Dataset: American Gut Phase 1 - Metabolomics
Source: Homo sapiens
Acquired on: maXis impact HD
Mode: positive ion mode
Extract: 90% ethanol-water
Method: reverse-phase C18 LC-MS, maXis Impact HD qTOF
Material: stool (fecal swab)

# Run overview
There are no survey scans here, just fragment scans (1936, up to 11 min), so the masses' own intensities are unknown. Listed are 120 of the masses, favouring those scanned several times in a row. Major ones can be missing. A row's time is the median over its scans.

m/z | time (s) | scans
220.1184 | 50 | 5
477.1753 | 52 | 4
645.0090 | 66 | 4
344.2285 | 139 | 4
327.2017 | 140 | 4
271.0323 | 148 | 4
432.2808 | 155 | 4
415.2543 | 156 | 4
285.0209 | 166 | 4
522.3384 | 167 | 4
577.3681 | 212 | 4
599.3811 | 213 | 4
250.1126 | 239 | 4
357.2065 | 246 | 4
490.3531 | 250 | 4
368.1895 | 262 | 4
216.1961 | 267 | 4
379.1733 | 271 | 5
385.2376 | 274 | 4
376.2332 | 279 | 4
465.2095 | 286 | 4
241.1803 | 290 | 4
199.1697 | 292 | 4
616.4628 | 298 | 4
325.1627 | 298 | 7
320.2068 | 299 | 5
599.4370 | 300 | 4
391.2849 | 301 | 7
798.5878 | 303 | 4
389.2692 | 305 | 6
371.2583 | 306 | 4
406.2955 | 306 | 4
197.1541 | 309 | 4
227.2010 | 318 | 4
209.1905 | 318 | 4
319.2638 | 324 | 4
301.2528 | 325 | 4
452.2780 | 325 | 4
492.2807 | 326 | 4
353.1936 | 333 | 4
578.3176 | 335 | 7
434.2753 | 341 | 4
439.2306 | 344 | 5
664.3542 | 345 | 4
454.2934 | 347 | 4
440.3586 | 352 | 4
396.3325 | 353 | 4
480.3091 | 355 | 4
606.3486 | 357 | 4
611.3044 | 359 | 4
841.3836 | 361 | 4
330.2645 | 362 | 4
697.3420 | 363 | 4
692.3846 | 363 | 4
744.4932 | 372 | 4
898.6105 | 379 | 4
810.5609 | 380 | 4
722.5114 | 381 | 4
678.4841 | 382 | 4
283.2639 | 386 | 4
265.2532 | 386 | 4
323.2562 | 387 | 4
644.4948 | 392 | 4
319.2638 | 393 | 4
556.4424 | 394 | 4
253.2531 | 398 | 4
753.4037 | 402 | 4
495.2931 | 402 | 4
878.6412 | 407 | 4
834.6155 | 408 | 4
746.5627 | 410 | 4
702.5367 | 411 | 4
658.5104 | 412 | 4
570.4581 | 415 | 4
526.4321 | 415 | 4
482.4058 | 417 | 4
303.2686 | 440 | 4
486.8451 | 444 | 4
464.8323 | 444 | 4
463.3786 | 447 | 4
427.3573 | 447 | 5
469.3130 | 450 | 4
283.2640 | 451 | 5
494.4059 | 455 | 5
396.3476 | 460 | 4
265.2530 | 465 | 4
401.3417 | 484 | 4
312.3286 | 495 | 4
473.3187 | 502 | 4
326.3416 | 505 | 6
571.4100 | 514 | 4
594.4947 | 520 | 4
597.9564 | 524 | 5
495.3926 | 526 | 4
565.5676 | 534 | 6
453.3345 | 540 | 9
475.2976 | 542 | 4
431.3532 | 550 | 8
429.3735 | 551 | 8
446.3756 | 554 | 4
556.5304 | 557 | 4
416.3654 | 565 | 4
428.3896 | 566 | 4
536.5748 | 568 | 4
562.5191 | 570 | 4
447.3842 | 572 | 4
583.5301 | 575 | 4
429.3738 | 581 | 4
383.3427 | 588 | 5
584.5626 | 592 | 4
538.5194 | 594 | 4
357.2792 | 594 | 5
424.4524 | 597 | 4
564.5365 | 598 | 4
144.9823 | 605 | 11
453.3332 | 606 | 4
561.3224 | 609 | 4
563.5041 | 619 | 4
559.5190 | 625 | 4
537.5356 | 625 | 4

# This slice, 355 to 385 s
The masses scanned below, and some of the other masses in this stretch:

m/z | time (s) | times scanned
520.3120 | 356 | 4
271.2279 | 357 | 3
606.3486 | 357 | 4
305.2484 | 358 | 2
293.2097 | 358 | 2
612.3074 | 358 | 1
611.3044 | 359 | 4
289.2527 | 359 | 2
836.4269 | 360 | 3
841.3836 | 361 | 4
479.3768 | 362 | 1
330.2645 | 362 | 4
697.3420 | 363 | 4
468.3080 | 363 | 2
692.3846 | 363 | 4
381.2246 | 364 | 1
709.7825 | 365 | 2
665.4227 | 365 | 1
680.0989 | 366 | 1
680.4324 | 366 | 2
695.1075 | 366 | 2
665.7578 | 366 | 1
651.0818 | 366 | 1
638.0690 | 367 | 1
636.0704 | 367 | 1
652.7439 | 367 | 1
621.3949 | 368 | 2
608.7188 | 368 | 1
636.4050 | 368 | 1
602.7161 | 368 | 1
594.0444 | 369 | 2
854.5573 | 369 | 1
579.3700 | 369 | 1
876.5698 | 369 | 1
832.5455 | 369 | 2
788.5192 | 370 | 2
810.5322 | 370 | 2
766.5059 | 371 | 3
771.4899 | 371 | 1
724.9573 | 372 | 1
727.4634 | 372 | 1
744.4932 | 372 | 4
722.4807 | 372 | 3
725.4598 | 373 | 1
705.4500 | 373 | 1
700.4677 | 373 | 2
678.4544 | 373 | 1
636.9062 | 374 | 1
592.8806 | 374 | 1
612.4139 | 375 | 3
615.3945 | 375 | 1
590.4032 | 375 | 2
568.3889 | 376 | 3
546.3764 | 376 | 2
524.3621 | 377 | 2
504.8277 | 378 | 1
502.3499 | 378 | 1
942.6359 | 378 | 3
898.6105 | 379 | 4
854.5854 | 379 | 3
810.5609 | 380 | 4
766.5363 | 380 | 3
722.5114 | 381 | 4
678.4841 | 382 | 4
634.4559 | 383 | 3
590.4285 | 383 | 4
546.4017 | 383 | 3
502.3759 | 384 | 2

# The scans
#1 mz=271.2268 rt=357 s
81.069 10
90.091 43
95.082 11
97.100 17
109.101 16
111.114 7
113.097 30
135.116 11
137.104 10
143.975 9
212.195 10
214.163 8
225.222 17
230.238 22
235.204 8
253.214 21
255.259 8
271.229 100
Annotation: Precursor loses CH2O2 to 225.222. By mass alone: 113.097 C7H13O+, 109.101 C8H13+.

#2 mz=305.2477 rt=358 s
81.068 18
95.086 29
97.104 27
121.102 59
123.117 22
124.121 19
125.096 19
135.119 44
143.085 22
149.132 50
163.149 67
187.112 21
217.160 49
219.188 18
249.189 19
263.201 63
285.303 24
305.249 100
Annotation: Ion formula C20H33O2+; adduct and structure open. (p = 1.00).
Peak formulas, by exact mass:
- 305.249 C20H33O2+ (precursor)
- 263.201 C17H27O2+
- 217.160 C15H21O+
- 163.149 C12H19+
- 149.132 C11H17+
- 143.085 C11H11+
- 125.096 C8H13O+
- 123.117 C9H15+
- 121.102 C9H13+
- 95.086 C7H11+

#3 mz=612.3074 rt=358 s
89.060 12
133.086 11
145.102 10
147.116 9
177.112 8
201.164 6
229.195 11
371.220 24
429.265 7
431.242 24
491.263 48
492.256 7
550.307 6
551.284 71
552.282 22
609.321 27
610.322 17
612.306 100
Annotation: Tentative composition C29H48NaO12+. What was isolated is the M+1 isotope of that ion. (p = 0.84)

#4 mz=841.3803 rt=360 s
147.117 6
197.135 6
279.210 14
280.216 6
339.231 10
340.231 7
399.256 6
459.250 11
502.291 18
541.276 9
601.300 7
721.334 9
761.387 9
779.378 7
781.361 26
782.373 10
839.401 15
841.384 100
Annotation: Tentative composition C39H62NaO18+. This ion alone may not settle the call. (p = 0.58).
Peak formulas, by exact mass:
- 841.384 C39H62NaO18+ (precursor)
- 781.361 C37H58NaO16+
- 601.300 C31H46NaO10+
- 541.276 C29H42NaO8+
- 339.231 C21H32NaO2+
- 279.210 C21H27+
- 147.117 C11H15+

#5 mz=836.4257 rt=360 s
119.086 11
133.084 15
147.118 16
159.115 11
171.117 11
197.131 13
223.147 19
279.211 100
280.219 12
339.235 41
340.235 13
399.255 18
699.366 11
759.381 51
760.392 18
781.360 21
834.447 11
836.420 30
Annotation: Tentative composition C39H66NO18+. A better scan would help confirm this. (p = 0.78).
Peak formulas, by exact mass:
- 836.420 C39H66NO18+ (precursor)
- 759.381 C37H59O16+
- 699.366 C31H57NO16+•
- 399.255 C28H33NO+•
- 340.235 C15H34NO7+
- 280.219 C21H28+•
- 279.211 C21H27+
- 223.147 C17H19+
- 171.117 C13H15+
- 119.086 C9H11+

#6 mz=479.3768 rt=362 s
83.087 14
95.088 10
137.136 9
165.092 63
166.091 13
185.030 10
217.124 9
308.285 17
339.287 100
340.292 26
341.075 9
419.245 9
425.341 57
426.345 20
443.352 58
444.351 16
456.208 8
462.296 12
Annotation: No annotation.

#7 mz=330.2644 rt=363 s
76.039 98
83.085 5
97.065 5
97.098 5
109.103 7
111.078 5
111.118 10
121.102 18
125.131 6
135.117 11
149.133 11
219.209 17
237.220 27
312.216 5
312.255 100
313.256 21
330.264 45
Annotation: Ion C18H36NO4+, likely [M+H]+ of C18H35NO4; structure open. A better scan would help confirm this. (p = 0.87).
Possible structures for C18H35NO4 [M+H]+ (probability):
- 3-hydroxyhexadecanoyl glycine, CCCCCCCCCCCCCC(O)CC(=O)NCC(=O)O: 35%
- something else: 65%
Peak formulas, by exact mass:
- 330.264 C18H36NO4+ (precursor)
- 312.255 C18H34NO3+
- 149.133 C11H17+
- 135.117 C10H15+
- 97.065 C6H9O+
- 83.085 C6H11+
- 76.039 C2H6NO2+

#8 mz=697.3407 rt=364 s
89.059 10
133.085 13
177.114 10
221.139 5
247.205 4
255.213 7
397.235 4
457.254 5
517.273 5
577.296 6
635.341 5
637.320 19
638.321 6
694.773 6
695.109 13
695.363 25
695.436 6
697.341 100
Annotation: Tentative composition C33H54NaO14+. A better scan would help confirm this.

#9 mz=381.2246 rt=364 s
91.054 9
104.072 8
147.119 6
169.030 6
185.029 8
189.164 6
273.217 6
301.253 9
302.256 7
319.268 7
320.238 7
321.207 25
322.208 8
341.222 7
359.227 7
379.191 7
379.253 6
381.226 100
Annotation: Tentative composition C19H34NaO6+. A better scan would help confirm this.

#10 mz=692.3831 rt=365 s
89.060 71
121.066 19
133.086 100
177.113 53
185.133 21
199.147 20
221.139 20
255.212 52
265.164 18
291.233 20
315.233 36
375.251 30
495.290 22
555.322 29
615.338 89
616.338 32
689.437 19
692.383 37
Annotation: Tentative composition C33H58NO14+. (p = 0.65).
Peak formulas, by exact mass:
- 692.383 C33H58NO14+ (precursor)
- 615.338 C31H51O12+
- 555.322 C32H45NO7+•
- 315.233 C21H31O2+
- 291.233 C19H31O2+
- 265.164 C12H25O6+
- 255.212 C19H27+
- 221.139 C10H21O5+
- 185.133 C14H17+
- 121.066 C8H9O+
- 89.060 C4H9O2+

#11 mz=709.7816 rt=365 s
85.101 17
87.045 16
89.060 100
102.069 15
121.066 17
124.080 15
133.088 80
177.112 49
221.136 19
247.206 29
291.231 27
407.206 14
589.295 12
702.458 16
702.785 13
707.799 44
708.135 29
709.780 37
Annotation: By mass alone: 121.066 C8H9O+, 89.060 C4H9O2+, 87.045 C4H7O2+, 85.101 C6H13+.

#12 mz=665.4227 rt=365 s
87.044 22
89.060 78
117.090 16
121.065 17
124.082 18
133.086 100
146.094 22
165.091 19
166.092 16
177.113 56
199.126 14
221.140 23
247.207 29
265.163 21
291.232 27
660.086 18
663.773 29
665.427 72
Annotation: By mass alone: 89.060 C4H9O2+, 87.044 C4H7O2+.

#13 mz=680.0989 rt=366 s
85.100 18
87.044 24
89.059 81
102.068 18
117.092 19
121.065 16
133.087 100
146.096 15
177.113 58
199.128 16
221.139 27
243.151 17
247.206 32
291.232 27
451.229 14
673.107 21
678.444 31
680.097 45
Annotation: By mass alone: 121.065 C8H9O+, 117.092 C6H13O2+, 87.044 C4H7O2+.

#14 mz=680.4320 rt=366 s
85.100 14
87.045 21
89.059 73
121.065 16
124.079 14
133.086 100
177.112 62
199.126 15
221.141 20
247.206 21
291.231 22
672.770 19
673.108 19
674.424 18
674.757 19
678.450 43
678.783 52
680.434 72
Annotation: By mass alone: 121.065 C8H9O+, 89.059 C4H9O2+, 87.045 C4H7O2+. Tentative formulas, best first: C37H63NO8P+ 0.11.

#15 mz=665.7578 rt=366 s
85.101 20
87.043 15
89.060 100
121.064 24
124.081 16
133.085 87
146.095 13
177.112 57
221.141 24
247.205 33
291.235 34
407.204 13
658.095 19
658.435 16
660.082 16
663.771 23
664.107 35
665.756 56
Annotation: By mass alone: 89.060 C4H9O2+, 85.101 C6H13+.

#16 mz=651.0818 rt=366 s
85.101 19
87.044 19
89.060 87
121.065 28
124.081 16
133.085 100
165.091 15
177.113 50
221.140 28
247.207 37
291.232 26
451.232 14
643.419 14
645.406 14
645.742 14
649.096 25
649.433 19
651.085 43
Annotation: By mass alone: 121.065 C8H9O+, 89.060 C4H9O2+, 87.044 C4H7O2+, 85.101 C6H13+.

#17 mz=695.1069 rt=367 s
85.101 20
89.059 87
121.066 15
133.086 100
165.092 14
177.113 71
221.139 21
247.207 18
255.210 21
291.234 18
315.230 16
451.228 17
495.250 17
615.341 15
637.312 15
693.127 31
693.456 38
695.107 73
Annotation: By mass alone: 121.066 C8H9O+.

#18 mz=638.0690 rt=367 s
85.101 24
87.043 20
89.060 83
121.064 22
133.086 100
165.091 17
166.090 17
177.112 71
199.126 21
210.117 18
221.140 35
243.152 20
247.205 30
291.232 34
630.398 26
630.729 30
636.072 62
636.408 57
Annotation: By mass alone: 89.060 C4H9O2+, 85.101 C6H13+.

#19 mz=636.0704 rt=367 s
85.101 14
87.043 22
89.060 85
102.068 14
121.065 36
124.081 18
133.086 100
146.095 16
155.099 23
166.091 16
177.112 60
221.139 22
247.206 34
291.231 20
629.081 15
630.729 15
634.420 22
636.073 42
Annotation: By mass alone: 121.065 C8H9O+, 89.060 C4H9O2+, 85.101 C6H13+.

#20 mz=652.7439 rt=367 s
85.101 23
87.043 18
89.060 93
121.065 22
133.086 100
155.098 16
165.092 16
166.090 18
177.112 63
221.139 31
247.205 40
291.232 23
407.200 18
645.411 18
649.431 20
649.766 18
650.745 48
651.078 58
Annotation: By mass alone: 121.065 C8H9O+, 89.060 C4H9O2+, 85.101 C6H13+.

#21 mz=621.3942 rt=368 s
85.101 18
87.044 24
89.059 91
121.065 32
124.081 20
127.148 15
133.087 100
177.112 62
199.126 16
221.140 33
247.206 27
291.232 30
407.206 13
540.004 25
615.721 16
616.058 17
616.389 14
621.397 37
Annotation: By mass alone: 127.148 C9H19+, 121.065 C8H9O+, 89.059 C4H9O2+, 87.044 C4H7O2+, 85.101 C6H13+. Tentative formulas, best first: C35H58O7P+ 0.15.

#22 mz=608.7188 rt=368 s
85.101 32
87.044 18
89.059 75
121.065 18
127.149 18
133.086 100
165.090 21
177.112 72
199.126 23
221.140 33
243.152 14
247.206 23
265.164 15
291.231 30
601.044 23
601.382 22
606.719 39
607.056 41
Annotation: By mass alone: 127.149 C9H19+, 121.065 C8H9O+, 89.059 C4H9O2+, 87.044 C4H7O2+, 85.101 C6H13+.

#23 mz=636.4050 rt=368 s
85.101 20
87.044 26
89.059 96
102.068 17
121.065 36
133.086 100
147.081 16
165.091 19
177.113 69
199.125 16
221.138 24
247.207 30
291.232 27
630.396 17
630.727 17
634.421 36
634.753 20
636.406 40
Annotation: By mass alone: 121.065 C8H9O+, 89.059 C4H9O2+, 87.044 C4H7O2+, 85.101 C6H13+. Tentative formulas, best first: C35H59NO7P+ 0.11.

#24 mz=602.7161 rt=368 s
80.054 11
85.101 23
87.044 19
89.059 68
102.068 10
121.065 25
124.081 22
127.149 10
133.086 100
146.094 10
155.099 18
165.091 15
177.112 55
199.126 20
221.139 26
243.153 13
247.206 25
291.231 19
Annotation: By mass alone: 127.149 C9H19+, 121.065 C8H9O+, 89.059 C4H9O2+, 87.044 C4H7O2+.

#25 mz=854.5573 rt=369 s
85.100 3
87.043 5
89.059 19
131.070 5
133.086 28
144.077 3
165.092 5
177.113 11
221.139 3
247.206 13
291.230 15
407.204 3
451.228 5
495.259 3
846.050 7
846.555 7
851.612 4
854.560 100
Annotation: By mass alone: 165.092 C10H13O2+, 144.077 C5H10N3O2+, 131.070 C6H11O3+, 89.059 C4H9O2+.

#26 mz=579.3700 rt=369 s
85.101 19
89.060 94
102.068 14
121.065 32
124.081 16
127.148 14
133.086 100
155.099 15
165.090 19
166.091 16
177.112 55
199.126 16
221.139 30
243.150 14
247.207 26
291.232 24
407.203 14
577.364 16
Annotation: By mass alone: 127.148 C9H19+, 121.065 C8H9O+, 89.060 C4H9O2+, 85.101 C6H13+.

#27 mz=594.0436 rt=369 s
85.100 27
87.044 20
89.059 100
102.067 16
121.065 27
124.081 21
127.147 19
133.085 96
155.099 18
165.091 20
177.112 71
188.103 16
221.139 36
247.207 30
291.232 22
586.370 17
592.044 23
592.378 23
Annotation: By mass alone: 121.065 C8H9O+, 89.059 C4H9O2+, 87.044 C4H7O2+.

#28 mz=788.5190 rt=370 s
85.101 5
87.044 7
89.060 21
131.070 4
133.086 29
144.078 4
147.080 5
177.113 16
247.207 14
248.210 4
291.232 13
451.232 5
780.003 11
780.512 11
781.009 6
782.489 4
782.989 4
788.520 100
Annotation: By mass alone: 89.060 C4H9O2+, 87.044 C4H7O2+, 85.101 C6H13+.

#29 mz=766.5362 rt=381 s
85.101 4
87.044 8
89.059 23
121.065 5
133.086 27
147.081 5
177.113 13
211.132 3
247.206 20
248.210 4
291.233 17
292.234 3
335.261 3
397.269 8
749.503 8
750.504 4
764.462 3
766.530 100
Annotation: Ion formula C39H76NO13+; adduct and structure open. (p = 0.93).
Peak formulas, by exact mass:
- 766.530 C39H76NO13+ (precursor)
- 750.504 C38H72NO13+
- 749.503 C39H73O13+
- 335.261 C24H33N+•
- 291.233 C19H31O2+
- 247.206 C17H27O+
- 211.132 C12H19O3+
- 147.081 C10H11O+
- 121.065 C8H9O+
- 89.059 C4H9O2+
- 87.044 C4H7O2+
- 85.101 C6H13+

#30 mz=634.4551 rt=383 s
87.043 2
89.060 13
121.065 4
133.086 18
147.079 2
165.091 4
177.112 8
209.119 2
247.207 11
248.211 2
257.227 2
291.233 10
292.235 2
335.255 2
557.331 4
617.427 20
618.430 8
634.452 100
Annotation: Tentative: Nonoxynol-9 (C33H60O10, [M+NH4]+), CCCCCCCCCc1ccc(OCCOCCOCCOCCOCCOCCOCCOCCOCCO)cc1, or a close isomer. Compound class: Benzenoids > Phenol ethers.
Peak formulas, by exact mass:
- 617.427 C33H61O10+
- 291.233 C19H31O2+
- 247.207 C17H27O+
- 165.091 C10H13O2+
- 121.065 C8H9O+
- 89.060 C4H9O2+
- 87.043 C4H7O2+

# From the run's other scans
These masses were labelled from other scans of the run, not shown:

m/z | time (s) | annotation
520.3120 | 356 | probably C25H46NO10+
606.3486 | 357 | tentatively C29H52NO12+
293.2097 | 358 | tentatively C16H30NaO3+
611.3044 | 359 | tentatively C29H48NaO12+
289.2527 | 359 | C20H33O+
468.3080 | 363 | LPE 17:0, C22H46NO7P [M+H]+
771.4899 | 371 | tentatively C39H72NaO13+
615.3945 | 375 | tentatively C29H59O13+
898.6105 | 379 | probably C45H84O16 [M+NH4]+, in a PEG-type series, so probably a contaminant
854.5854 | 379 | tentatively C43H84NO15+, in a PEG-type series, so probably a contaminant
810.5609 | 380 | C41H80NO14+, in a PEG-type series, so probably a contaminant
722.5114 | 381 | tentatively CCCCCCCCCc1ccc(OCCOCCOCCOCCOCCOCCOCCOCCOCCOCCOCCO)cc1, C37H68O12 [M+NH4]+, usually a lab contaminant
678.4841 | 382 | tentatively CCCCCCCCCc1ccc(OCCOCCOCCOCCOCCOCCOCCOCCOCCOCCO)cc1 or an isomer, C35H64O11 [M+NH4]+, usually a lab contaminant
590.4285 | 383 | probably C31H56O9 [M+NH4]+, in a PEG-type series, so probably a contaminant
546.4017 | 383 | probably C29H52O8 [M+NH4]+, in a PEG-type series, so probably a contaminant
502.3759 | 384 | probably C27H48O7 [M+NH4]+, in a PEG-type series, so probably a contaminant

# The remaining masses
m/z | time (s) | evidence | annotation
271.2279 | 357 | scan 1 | not assigned
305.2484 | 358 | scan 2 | C20H33O2+
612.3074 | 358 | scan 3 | perhaps an isotope peak of C29H48NaO12+
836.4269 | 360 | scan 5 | tentatively C39H66NO18+
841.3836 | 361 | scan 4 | tentatively C39H62NaO18+
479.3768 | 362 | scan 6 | not assigned
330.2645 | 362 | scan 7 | probably C18H35NO4 [M+H]+
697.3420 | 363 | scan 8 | tentatively C33H54NaO14+
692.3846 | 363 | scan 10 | tentatively C33H58NO14+
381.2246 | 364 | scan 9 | tentatively C19H34NaO6+
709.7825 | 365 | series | probably an ethoxylated polymer, in a series 44.026 Da apart in neutral mass
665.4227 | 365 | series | probably an ethoxylated polymer, in a series 44.026 Da apart in neutral mass
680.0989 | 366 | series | probably an ethoxylated polymer, in a series 44.026 Da apart in neutral mass
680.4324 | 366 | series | probably an ethoxylated polymer, in a series 44.026 Da apart in neutral mass
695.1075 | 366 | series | probably an ethoxylated polymer, in a series 44.026 Da apart in neutral mass
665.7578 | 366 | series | probably an ethoxylated polymer, in a series 44.026 Da apart in neutral mass
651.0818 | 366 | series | probably an ethoxylated polymer, in a series 44.026 Da apart in neutral mass
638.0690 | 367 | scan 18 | not assigned
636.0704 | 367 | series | probably an ethoxylated polymer, in a series 44.026 Da apart in neutral mass
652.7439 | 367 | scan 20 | not assigned
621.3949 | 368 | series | probably an ethoxylated polymer, in a series 44.026 Da apart in neutral mass
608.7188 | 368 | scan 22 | not assigned
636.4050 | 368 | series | probably an ethoxylated polymer, in a series 44.026 Da apart in neutral mass
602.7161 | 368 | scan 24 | not assigned
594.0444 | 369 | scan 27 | not assigned
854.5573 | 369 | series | probably an ethoxylated polymer, in a series 44.026 Da apart in neutral mass
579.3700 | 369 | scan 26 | not assigned
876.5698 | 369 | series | probably an ethoxylated polymer, in a series 44.026 Da apart in neutral mass
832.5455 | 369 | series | probably an ethoxylated polymer, in a series 44.026 Da apart in neutral mass
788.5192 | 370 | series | probably an ethoxylated polymer, in a series 44.026 Da apart in neutral mass
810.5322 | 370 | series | probably an ethoxylated polymer, in a series 44.026 Da apart in neutral mass
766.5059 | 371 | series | probably an ethoxylated polymer, in a series 44.026 Da apart in neutral mass
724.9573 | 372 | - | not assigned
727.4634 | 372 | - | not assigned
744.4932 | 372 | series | probably an ethoxylated polymer, in a series 44.026 Da apart in neutral mass
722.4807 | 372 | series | probably an ethoxylated polymer, in a series 44.026 Da apart in neutral mass
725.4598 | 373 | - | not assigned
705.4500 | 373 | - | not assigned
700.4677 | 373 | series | probably an ethoxylated polymer, in a series 44.026 Da apart in neutral mass
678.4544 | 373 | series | probably an ethoxylated polymer, in a series 44.026 Da apart in neutral mass
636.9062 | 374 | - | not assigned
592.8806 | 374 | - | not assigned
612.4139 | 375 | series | probably an ethoxylated polymer, in a series 44.026 Da apart in neutral mass
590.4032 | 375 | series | probably an ethoxylated polymer, in a series 44.026 Da apart in neutral mass
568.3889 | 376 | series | probably an ethoxylated polymer, in a series 44.026 Da apart in neutral mass
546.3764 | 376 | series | probably an ethoxylated polymer, in a series 44.026 Da apart in neutral mass
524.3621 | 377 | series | probably an ethoxylated polymer, in a series 44.026 Da apart in neutral mass
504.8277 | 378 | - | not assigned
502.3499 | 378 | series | probably an ethoxylated polymer, in a series 44.026 Da apart in neutral mass
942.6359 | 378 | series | probably an ethoxylated polymer, in a series 44.026 Da apart in neutral mass
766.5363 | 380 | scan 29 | C39H76NO13+, in a PEG-type series, so probably a contaminant
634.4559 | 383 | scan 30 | tentatively Nonoxynol-9 or an isomer, C33H60O10 [M+NH4]+, usually a lab contaminant